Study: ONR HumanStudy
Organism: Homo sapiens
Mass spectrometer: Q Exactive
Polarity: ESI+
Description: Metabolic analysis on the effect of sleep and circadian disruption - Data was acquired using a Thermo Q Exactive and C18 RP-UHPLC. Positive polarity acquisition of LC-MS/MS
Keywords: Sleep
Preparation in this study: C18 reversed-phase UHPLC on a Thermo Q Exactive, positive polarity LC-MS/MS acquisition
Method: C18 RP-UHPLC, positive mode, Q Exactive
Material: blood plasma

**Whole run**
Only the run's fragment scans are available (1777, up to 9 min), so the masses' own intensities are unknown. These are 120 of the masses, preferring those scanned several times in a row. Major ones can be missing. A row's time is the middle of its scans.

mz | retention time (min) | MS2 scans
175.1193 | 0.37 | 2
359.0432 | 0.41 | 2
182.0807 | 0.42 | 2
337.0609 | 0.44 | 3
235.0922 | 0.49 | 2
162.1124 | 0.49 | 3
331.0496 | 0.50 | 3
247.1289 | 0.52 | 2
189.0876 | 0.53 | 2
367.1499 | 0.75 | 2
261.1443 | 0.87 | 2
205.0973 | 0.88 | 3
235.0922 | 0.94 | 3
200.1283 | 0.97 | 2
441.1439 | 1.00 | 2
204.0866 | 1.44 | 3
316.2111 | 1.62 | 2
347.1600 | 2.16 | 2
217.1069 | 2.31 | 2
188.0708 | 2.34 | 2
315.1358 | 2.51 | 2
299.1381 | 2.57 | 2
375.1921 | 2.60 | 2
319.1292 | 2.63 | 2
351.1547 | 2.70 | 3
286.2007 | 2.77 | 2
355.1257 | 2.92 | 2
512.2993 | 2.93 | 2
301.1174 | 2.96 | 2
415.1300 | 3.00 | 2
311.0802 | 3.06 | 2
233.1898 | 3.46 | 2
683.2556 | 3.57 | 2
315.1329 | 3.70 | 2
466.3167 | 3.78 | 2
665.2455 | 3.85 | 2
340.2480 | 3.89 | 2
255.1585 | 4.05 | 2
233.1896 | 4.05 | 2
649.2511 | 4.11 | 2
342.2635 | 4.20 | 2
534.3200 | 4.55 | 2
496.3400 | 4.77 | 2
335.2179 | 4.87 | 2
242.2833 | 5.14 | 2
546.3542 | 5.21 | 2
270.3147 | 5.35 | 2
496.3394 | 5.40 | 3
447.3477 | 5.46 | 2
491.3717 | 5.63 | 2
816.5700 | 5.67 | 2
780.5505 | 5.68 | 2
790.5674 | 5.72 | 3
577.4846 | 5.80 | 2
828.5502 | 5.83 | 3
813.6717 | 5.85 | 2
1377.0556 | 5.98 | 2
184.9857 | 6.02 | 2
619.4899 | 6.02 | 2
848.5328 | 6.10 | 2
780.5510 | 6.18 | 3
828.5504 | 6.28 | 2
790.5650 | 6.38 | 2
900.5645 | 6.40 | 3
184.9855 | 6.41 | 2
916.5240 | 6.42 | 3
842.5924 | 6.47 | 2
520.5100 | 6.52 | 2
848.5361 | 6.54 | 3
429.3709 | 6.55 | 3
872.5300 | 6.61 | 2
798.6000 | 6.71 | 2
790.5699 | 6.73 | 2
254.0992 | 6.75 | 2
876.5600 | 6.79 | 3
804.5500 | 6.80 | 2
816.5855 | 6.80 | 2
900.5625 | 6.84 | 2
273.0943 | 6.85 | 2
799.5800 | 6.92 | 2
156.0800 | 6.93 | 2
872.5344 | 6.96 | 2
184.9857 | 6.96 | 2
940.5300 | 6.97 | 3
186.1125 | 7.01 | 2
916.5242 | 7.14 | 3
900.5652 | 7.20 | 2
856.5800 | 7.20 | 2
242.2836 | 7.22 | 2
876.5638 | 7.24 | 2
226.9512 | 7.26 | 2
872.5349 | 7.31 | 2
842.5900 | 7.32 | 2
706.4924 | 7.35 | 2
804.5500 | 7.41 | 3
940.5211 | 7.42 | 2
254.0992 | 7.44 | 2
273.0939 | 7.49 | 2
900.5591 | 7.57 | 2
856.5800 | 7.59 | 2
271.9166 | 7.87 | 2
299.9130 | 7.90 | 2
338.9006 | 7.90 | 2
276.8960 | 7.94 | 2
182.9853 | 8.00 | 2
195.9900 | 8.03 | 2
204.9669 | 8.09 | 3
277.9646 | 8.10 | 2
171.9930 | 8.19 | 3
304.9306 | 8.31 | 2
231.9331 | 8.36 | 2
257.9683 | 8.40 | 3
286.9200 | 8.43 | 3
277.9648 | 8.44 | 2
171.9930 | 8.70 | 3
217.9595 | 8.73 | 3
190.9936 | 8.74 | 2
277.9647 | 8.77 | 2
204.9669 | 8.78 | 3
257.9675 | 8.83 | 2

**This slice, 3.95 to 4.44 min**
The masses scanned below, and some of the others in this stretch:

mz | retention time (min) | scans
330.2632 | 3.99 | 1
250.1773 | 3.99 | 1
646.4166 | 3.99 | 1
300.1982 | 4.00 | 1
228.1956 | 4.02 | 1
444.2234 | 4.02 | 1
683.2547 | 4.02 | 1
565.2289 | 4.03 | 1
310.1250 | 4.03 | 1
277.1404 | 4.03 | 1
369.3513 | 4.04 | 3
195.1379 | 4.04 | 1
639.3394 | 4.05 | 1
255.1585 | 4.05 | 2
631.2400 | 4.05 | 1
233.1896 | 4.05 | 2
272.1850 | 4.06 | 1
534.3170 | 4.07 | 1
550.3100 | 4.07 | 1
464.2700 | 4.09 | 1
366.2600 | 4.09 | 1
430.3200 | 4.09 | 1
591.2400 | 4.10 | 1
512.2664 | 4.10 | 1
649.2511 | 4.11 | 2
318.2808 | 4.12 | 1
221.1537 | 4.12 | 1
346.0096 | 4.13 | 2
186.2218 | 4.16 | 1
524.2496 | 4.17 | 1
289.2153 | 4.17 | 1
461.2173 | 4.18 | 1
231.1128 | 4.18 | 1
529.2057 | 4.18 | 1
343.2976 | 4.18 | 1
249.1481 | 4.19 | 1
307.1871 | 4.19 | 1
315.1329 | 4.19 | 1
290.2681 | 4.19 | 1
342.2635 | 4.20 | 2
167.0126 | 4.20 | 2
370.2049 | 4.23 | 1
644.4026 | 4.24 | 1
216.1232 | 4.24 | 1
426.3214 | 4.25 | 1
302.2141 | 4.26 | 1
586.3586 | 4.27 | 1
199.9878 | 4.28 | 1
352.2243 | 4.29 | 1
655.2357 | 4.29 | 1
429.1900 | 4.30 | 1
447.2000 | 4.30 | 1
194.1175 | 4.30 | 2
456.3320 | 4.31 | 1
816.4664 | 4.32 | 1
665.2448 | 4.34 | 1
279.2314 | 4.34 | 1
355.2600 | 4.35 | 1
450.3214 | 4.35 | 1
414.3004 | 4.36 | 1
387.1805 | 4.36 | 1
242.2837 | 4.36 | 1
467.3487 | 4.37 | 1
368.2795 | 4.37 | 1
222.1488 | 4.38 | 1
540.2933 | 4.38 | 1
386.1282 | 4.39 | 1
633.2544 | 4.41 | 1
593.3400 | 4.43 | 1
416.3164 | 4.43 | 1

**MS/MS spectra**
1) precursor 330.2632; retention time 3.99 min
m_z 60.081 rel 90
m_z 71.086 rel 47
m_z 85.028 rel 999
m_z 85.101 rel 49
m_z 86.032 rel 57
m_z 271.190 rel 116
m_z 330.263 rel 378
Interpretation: Fragments are those of a acylcarnitine. Mass fits CAR 11:0, C18H35NO4, as [M+H]+.
Annotated peaks:
- 330.263: precursor
- 271.190: C15H27O4+ (C3H9N lost)
- 85.101: C6H13+
- 85.028: C4H5O2+
- 71.086: C5H11+
- 60.081: C3H10N+

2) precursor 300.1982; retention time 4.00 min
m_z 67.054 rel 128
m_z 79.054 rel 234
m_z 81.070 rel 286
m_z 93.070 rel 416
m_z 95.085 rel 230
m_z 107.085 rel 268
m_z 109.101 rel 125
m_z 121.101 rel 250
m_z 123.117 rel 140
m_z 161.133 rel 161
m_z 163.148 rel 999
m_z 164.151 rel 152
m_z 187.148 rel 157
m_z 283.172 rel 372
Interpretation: Ion formula C16H30NO2S+; adduct and structure open.
Annotated peaks:
- 283.172: C16H27O2S+ (NH3 lost)
- 187.148: C14H19+
- 163.148: C12H19+
- 161.133: C12H17+
- 123.117: C9H15+
- 121.101: C9H13+
- 109.101: C8H13+
- 107.085: C8H11+
- 95.085: C7H11+
- 93.070: C7H9+
- 81.070: C6H9+
- 79.054: C6H7+
- 67.054: C5H7+

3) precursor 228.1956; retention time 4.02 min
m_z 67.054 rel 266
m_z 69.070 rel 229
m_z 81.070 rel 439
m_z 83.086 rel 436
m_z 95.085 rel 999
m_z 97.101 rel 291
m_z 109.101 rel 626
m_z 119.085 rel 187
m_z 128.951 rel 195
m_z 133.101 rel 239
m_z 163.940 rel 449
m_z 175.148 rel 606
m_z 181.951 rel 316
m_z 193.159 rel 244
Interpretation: Ion formula C13H26NO2+; adduct and structure open. Likely class: Fatty Acyls.
Annotated peaks:
- 193.159: C13H21O+ (H2O + NH3 lost)
- 175.148: C13H19+ (2 H2O + NH3 lost)
- 133.101: C10H13+
- 119.085: C9H11+
- 109.101: C8H13+
- 97.101: C7H13+
- 95.085: C7H11+
- 83.086: C6H11+
- 81.070: C6H9+
- 69.070: C5H9+
- 67.054: C5H7+

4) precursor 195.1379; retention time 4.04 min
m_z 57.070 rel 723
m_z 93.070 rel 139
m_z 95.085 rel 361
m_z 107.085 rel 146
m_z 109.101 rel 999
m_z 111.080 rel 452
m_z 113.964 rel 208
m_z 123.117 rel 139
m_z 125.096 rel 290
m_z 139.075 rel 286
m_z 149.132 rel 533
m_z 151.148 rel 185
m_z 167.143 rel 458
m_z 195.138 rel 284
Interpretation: Ion formula C12H19O2+; adduct and structure open.
Annotated peaks:
- 195.138: precursor
- 167.143: C11H19O+ (CO lost)
- 151.148: C11H19+ (CO2 lost)
- 149.132: C11H17+ (CH2O2 lost)
- 139.075: C8H11O2+ (C4H8 lost)
- 125.096: C8H13O+ (C4H6O lost)
- 123.117: C9H15+ (C3H4O2 lost)
- 111.080: C7H11O+ (C5H8O lost)
- 109.101: C8H13+ (C4H6O2 lost)
- 107.085: C8H11+ (C4H8O2 lost)
- 95.085: C7H11+
- 93.070: C7H9+
- 57.070: C4H9+

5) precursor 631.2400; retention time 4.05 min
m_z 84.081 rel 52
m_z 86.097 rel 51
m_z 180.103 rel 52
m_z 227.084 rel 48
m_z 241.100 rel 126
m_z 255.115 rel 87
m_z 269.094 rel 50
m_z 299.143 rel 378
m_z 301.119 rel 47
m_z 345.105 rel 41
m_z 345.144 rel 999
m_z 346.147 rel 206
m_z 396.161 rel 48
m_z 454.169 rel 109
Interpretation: Fragments with one fitting formula: 86.097 C5H12N+, 84.081 C5H10N+. No confident formula. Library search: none.

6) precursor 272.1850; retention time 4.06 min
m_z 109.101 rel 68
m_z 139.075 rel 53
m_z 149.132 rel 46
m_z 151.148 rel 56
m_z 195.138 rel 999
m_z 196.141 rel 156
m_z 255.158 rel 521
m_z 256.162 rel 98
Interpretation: C14H26NO4+; most likely C14H22O4 as [M+NH4]+. No structure assigned.
Annotated peaks:
- 255.158: C14H23O4+ (NH3 lost)
- 195.138: C12H19O2+ (C2H7NO2 lost)
- 151.148: C11H19+
- 149.132: C11H17+
- 139.075: C8H11O2+
- 109.101: C8H13+
Ranked candidates for C14H22O4 [M+NH4]+:
- 0.17 CCC1(C(C)C)OC(=O)C(=C(C)OC(C)=O)C1C
- 0.06 CC(C)(C)CC(C)(C)C1=CC(=O)OC1CC(=O)O
- 0.05 CCC1(CC)OC(=O)C(=C(C)OC(C)=O)C1(C)C
- 0.72 none of these

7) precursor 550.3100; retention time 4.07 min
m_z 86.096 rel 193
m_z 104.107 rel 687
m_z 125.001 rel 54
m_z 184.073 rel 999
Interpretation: Ion formula C26H49NO9P+; adduct and structure open. Likely class: Glycerophospholipids.
Annotated peaks:
- 184.073: C5H15NO4P+
- 104.107: C5H14NO+
- 86.096: C5H12N+

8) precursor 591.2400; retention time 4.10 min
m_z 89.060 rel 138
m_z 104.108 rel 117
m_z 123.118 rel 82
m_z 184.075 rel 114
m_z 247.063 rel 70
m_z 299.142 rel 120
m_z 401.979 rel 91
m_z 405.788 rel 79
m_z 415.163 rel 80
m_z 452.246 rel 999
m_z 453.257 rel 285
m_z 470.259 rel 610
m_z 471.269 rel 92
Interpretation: Fragments with one fitting formula: 123.118 C9H15+, 104.108 C5H14NO+, 89.060 C4H9O2+. No confident formula. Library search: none.

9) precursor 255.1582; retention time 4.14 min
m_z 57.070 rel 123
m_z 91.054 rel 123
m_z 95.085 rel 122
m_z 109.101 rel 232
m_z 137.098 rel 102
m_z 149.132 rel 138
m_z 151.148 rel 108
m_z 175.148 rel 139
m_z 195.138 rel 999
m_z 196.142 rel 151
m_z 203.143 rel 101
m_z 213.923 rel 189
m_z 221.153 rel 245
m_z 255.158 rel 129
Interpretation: Appears at about the same time as scan 6, and the two masses fit one molecule, C14H22O4, as [M+NH4]+ there and [M+H]+ here. So this ion is probably C14H23O4+.
Annotated peaks:
- 255.158: precursor
- 195.138: C12H19O2+ (C2H4O2 lost)
- 175.148: C13H19+ (CH4O4 lost)
- 151.148: C11H19+
- 149.132: C11H17+
- 109.101: C8H13+
- 95.085: C7H11+
- 91.054: C7H7+
- 57.070: C4H9+

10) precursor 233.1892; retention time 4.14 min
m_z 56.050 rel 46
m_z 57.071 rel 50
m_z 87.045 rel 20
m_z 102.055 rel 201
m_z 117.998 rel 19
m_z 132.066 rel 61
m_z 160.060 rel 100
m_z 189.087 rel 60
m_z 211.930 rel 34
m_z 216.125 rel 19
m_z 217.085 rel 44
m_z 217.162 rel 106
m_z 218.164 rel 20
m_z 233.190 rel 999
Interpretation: Ion formula probably C16H25O+. This spectrum alone may not be enough to confirm it.

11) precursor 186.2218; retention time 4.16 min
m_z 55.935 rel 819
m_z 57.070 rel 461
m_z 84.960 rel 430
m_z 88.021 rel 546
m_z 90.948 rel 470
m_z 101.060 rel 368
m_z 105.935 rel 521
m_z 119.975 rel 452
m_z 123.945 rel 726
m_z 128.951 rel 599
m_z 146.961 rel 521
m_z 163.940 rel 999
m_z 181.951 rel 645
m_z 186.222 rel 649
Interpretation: Ion formula C12H28N+; adduct and structure open. A better scan would help confirm this. Much of the strong signal is not assigned to this ion.

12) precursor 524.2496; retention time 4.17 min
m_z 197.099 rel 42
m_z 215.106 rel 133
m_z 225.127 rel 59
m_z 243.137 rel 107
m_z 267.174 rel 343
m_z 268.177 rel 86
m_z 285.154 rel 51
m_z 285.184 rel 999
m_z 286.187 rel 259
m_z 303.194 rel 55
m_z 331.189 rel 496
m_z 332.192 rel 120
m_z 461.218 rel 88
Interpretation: C26H38NO10+; most likely C26H34O10 as [M+NH4]+. No structure assigned. Likely class: Prenol lipids.
Annotated peaks:
- 461.218: C25H33O8+ (CH5NO2 lost)
- 331.189: C20H27O4+
- 303.194: C19H27O3+
- 285.184: C19H25O2+
- 285.154: C11H25O8+
- 267.174: C19H23O+
- 243.137: C16H19O2+
- 225.127: C16H17O+
- 215.106: C14H15O2+

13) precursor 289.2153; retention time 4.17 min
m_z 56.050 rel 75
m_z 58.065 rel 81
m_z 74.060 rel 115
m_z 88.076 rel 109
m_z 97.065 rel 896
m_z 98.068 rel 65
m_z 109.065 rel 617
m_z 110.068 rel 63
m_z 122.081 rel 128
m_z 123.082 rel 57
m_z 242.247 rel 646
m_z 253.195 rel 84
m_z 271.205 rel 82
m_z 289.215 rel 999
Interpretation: Fragments with one fitting formula: 88.076 C4H10NO+, 74.060 C3H8NO+, 58.065 C3H8N+, 56.050 C3H6N+. No confident formula. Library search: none.

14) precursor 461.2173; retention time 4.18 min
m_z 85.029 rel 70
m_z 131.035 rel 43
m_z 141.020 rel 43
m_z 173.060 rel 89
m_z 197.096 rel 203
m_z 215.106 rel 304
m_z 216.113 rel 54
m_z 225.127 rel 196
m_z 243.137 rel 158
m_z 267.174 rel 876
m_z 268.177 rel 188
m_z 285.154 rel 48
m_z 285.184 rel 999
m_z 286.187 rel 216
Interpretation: C25H33O8+; most likely C25H32O8 as [M+H]+. No structure assigned.
Annotated peaks:
- 285.184: C19H25O2+
- 285.154: C11H25O8+
- 267.174: C19H23O+
- 243.137: C16H19O2+
- 225.127: C16H17O+
- 215.106: C14H15O2+
- 197.096: C14H13O+
- 173.060: C11H9O2+
- 85.029: C4H5O2+

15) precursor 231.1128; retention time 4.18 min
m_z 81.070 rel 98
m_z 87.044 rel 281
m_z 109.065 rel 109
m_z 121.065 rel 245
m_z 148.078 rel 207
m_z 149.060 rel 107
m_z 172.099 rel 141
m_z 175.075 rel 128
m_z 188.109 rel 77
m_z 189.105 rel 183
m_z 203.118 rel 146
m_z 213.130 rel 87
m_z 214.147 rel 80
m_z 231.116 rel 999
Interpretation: Precursor loses CO to 203.118. Fragments with one fitting formula: 87.044 C4H7O2+, 81.070 C6H9+. No confident formula. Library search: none.

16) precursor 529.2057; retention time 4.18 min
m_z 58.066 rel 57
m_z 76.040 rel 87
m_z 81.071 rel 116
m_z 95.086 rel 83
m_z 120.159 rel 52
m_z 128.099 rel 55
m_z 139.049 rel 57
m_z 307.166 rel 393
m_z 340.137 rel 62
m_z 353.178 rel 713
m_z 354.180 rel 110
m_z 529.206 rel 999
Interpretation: Comes out with scan 12, and together they fit one molecule, C26H34O10, as [M+NH4]+ there and [M+Na]+ here. Going by this scan only: Fragments with one fitting formula: 95.086 C7H11+, 81.071 C6H9+, 76.040 C2H6NO2+, 58.066 C3H8N+. No confident formula. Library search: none.

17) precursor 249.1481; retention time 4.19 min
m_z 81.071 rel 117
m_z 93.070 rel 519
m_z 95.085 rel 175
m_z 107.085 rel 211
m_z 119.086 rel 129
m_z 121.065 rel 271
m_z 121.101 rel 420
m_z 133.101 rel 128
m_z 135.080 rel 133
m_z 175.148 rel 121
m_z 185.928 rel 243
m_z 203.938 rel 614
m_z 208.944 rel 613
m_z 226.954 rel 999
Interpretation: Ion formula C15H21O3+; adduct and structure open. A better scan would help confirm this. Much of the strong signal is not assigned to this ion.

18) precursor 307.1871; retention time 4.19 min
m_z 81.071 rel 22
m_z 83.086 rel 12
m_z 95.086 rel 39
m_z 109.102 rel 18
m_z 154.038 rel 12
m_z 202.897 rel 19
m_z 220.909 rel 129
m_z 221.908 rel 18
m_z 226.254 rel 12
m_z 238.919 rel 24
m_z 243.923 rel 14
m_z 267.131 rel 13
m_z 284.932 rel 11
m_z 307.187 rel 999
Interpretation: Fragments with one fitting formula: 109.102 C8H13+, 95.086 C7H11+, 83.086 C6H11+, 81.071 C6H9+. No confident formula. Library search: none.

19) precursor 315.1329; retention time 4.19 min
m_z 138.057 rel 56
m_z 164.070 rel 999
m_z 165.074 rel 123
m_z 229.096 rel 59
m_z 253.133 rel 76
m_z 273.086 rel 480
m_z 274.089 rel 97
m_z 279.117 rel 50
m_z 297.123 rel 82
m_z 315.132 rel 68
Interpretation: Ion formula probably C17H19N2O4+. A better scan would help confirm this.
Annotated peaks:
- 315.132: precursor
- 297.123: C17H17N2O3+ (H2O lost)
- 273.086: C14H13N2O4+ (C3H6 lost)
- 253.133: C16H17N2O+ (CH2O3 lost)
- 229.096: C13H13N2O2+ (C4H6O2 lost)
- 164.070: C9H10NO2+

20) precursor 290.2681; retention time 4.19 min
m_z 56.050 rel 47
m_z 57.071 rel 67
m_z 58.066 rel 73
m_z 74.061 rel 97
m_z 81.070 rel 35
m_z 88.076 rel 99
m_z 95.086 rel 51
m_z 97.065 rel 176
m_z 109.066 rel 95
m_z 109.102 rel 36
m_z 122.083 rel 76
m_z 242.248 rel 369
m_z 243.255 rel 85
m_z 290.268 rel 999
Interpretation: Ion formula probably C16H36NO3+.
Annotated peaks:
- 290.268: precursor
- 242.248: C15H32NO+ (CH4O2 lost)
- 109.102: C8H13+
- 97.065: C6H9O+
- 95.086: C7H11+
- 88.076: C4H10NO+
- 81.070: C6H9+
- 74.061: C3H8NO+
- 58.066: C3H8N+
- 57.071: C4H9+
- 56.050: C3H6N+
Ranked candidates for C16H32O3 [M+NH4]+:
- 0.12 16-hydroxypalmitic acid, O=C(O)CCCCCCCCCCCCCCCO
- 0.03 hydroxyhexadecanoate, CCCCCCCCCCCCCCC(O)C(=O)O
- 0.85 none of these

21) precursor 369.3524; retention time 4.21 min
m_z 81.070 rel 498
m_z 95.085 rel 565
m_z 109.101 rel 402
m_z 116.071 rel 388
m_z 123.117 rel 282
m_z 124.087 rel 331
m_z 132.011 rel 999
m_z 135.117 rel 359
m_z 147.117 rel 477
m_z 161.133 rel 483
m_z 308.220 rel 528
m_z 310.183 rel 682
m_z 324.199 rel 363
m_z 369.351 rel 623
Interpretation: Ion formula probably C27H45+.

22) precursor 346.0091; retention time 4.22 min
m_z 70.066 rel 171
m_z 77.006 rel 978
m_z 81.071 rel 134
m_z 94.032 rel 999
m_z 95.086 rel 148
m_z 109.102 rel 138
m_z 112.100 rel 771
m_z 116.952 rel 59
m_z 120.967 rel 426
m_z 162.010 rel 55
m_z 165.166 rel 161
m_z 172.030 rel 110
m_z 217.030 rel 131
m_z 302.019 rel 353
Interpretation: Reads as iron adduct ion (FeC10H14N2O8+). A better scan would help confirm this.

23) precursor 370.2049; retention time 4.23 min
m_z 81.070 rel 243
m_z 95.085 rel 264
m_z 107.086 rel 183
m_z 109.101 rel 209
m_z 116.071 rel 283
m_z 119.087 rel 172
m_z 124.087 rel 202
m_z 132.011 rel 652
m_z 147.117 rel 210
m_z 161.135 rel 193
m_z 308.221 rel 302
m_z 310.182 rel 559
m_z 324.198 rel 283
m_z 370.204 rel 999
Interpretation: C19H32NO4S+; most likely C19H31NO4S as [M+H]+. No structure assigned. Likely class: Carboxylic acids and derivatives.
Annotated peaks:
- 370.204: precursor
- 324.198: C18H30NO2S+ (CH2O2 lost)
- 310.182: C17H28NO2S+ (C2H4O2 lost)
- 308.221: C18H30NO3+ (CH2OS lost)
- 147.117: C11H15+
- 132.011: C4H6NO2S+
- 116.071: C5H10NO2+
- 109.101: C8H13+
- 107.086: C8H11+
- 95.085: C7H11+
- 81.070: C6H9+

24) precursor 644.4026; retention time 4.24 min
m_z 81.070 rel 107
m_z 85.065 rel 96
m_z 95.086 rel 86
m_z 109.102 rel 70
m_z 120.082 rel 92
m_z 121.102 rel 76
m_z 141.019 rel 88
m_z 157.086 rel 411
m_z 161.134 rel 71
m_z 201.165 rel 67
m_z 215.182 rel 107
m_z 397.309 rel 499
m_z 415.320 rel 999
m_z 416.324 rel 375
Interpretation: Fragments with one fitting formula: 157.086 C8H13O3+, 109.102 C8H13+, 95.086 C7H11+, 85.065 C5H9O+, 81.070 C6H9+. No confident formula. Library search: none.

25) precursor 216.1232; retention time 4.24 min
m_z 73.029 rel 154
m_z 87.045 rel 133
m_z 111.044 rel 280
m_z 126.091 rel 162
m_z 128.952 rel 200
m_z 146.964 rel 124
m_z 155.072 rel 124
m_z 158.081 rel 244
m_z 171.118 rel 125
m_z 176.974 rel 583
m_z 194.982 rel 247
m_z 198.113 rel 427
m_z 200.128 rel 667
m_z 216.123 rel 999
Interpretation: Ion formula probably C10H18NO4+. A better scan would help confirm this.

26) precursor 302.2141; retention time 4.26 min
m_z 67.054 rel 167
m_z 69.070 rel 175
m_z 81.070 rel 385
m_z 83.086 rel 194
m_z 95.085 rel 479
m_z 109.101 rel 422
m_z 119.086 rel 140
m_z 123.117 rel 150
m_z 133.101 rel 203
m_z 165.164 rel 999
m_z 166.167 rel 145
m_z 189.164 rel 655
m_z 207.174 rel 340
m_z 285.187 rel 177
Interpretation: Ion formula probably C16H32NO2S+.
Annotated peaks:
- 285.187: C16H29O2S+ (NH3 lost)
- 207.174: C14H23O+
- 189.164: C14H21+
- 165.164: C12H21+
- 133.101: C10H13+
- 123.117: C9H15+
- 119.086: C9H11+
- 109.101: C8H13+
- 95.085: C7H11+
- 83.086: C6H11+
- 81.070: C6H9+
- 69.070: C5H9+
- 67.054: C5H7+

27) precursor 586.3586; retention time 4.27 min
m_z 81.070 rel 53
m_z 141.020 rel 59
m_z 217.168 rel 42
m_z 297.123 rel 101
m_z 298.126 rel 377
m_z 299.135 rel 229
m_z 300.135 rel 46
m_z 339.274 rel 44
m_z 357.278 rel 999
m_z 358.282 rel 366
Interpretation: C30H52NO10+; most likely C30H48O10 as [M+NH4]+. No structure assigned. Likely class: Steroids and steroid derivatives.
Annotated peaks:
- 357.278: C24H37O2+
- 299.135: C11H23O9+
- 81.070: C6H9+
Ranked candidates for C30H48O10 [M+NH4]+:
- 0.21 chenodeoxycholoyl-24-O-(beta-glucuronate), CC(CCC(=O)OC1OC(C(=O)O)C(O)C(O)C1O)C1CCC2C3C(O)CC4CC(O)CCC4(C)C3CCC12C
- 0.09 hyodeoxycholate 6-O-(beta-glucuronate), CC(CCC(=O)O)C1CCC2C3CC(OC4OC(C(=O)O)C(O)C(O)C4O)C4CC(O)CCC4(C)C3CCC12C
- 0.07 deoxycholic acid 3-glucuronide, CC(CCC(=O)O)C1CCC2C3CCC4CC(OC5OC(C(=O)O)C(O)C(O)C5O)CCC4(C)C3CC(O)C12C
- 0.06 deoxycholoyl-24-O-(beta-glucuronate), CC(CCC(=O)OC1OC(C(=O)O)C(O)C(O)C1O)C1CCC2C3CCC4CC(O)CCC4(C)C3CC(O)C12C
- 0.05 CC(CCC(=O)O)C1CCC2C3C(O)CC4CC(OC5OC(C(=O)O)C(O)C(O)C5O)CCC4(C)C3CCC12C
- 0.52 none of these

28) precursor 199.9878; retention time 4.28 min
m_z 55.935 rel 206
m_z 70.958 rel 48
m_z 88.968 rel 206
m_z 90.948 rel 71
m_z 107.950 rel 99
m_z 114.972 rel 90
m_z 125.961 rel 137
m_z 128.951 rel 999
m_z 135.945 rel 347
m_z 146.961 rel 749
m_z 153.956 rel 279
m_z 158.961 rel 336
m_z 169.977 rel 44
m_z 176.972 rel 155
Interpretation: Reads as inorganic or metal-containing ion.

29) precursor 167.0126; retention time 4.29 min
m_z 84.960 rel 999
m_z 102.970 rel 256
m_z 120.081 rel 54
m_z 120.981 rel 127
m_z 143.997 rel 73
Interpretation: Reads as inorganic or metal-containing ion.

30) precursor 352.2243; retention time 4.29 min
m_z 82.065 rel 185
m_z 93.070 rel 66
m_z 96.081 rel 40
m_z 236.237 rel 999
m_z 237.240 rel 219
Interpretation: Ion formula C16H35NO5P+; adduct and structure open.

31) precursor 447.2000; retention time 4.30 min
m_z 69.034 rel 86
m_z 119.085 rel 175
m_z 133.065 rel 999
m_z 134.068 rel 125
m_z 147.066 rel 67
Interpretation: C24H31O8+; most likely C24H30O8 as [M+H]+. No structure assigned. Likely class: Benzene and substituted derivatives.
Annotated peaks:
- 147.066: C6H11O4+
- 133.065: C9H9O+
- 119.085: C9H11+
- 69.034: C4H5O+

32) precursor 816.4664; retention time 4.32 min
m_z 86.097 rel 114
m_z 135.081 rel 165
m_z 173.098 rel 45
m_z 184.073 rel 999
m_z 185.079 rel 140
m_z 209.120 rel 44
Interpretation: Fragments with one fitting formula: 135.081 C9H11O+, 86.097 C5H12N+. No confident formula. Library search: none.

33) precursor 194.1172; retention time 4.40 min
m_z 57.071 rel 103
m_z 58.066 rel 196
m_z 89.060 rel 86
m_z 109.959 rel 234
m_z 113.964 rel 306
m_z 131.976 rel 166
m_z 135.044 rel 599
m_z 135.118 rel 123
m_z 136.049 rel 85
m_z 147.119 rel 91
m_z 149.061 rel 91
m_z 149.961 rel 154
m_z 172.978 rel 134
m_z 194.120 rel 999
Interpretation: Precursor loses C3H9N to 135.044. Fragments with one fitting formula: 89.060 C4H9O2+, 58.066 C3H8N+, 57.071 C4H9+. No confident formula. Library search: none.

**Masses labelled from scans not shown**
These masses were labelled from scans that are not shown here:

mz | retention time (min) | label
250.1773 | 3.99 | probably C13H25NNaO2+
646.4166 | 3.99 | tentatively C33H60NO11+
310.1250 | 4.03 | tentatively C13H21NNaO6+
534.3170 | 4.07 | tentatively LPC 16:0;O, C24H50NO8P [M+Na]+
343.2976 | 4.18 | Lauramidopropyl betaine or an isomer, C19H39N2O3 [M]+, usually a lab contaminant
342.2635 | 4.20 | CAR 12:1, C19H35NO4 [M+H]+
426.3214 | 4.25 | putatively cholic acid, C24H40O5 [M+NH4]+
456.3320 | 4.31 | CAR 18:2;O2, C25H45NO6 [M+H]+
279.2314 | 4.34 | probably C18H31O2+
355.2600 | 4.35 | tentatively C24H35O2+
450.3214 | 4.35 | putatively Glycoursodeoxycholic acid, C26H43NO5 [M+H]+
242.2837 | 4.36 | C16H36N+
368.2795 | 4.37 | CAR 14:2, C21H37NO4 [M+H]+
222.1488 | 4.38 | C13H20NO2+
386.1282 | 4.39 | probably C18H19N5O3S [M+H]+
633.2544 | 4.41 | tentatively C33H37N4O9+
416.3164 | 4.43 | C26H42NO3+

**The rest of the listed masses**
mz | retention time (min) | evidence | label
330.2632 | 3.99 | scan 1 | CAR 11:0, C18H35NO4 [M+H]+
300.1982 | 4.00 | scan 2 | C16H30NO2S+
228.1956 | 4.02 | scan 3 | C13H26NO2+
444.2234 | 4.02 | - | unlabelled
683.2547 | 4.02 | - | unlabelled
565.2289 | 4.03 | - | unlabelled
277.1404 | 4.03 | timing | probably [M+Na]+ of the molecule that gives 255.1585 (C14H22O4)
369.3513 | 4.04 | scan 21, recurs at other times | tentatively C27H45+ (perhaps background, or a peak's tail)
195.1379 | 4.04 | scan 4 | C12H19O2+
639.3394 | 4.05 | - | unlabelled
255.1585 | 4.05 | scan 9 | probably C14H22O4 [M+H]+
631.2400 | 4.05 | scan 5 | unlabelled
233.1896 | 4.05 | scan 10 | tentatively C16H25O+
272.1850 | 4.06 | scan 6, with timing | probably [M+NH4]+ of the molecule that gives 255.1585 (C14H22O4)
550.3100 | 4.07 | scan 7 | C26H49NO9P+
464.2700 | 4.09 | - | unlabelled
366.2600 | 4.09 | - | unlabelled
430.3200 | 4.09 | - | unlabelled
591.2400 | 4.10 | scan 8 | unlabelled
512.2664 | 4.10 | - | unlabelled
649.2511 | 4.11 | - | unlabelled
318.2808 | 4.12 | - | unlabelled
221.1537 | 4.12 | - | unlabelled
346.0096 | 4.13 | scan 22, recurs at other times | probably an iron adduct ion (perhaps background, or a peak's tail)
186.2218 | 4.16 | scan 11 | probably C12H28N+ (the spectrum may be mixed)
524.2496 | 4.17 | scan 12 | probably C26H34O10 [M+NH4]+
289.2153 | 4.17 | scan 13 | unlabelled
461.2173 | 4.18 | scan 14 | probably C25H32O8 [M+H]+
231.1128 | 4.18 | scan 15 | unlabelled
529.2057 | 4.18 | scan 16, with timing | probably [M+Na]+ of the molecule that gives 524.2496 (C26H34O10)
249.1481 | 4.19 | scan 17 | probably C15H21O3+ (the spectrum may be mixed)
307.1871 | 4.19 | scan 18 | unlabelled
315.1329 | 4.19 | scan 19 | tentatively C17H19N2O4+
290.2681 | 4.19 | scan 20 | tentatively C16H36NO3+
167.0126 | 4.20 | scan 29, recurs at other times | probably an inorganic or metal-containing ion (perhaps background, or a peak's tail)
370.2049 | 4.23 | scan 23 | probably C19H31NO4S [M+H]+
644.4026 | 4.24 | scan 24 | unlabelled
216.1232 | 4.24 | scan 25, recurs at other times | tentatively C10H18NO4+ (perhaps background, or a peak's tail)
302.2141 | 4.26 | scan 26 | tentatively C16H32NO2S+
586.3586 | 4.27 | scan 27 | probably C30H48O10 [M+NH4]+
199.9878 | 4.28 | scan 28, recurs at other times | probably an inorganic or metal-containing ion (perhaps background, or a peak's tail)
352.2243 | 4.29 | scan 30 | probably C16H35NO5P+
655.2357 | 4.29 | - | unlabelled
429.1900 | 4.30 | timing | probably [M+H-H2O]+ of the molecule that gives 447.2000 (C24H30O8)
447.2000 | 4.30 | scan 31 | probably C24H30O8 [M+H]+
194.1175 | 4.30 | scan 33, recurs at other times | unlabelled (perhaps background, or a peak's tail)
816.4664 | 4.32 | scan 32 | unlabelled
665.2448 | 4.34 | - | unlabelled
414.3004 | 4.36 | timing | probably [M+H-2H2O]+ of the molecule that gives 450.3214 (putatively Glycoursodeoxycholic acid)
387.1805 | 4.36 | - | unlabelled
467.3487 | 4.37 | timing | probably [M+NH4]+ of the molecule that gives 450.3214 (putatively Glycoursodeoxycholic acid)
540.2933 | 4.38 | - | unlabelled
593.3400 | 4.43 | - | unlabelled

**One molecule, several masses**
- At 4.05 min, 3 masses probably come from one molecule, C14H22O4: 255.1585 [M+H]+, 277.1404 [M+Na]+ and 272.1850 [M+NH4]+.
- At 4.17 min, 2 masses probably come from one molecule, C26H34O10: 524.2496 [M+NH4]+ and 529.2057 [M+Na]+.
- At 4.30 min, 2 masses probably come from one molecule, C24H30O8: 447.2000 [M+H]+ and 429.1900 [M+H-H2O]+.
- At 4.35 min, 3 masses probably come from one molecule, putatively Glycoursodeoxycholic acid (C26H43NO5): 450.3214 [M+H]+, 467.3487 [M+NH4]+ and 414.3004 [M+H-2H2O]+.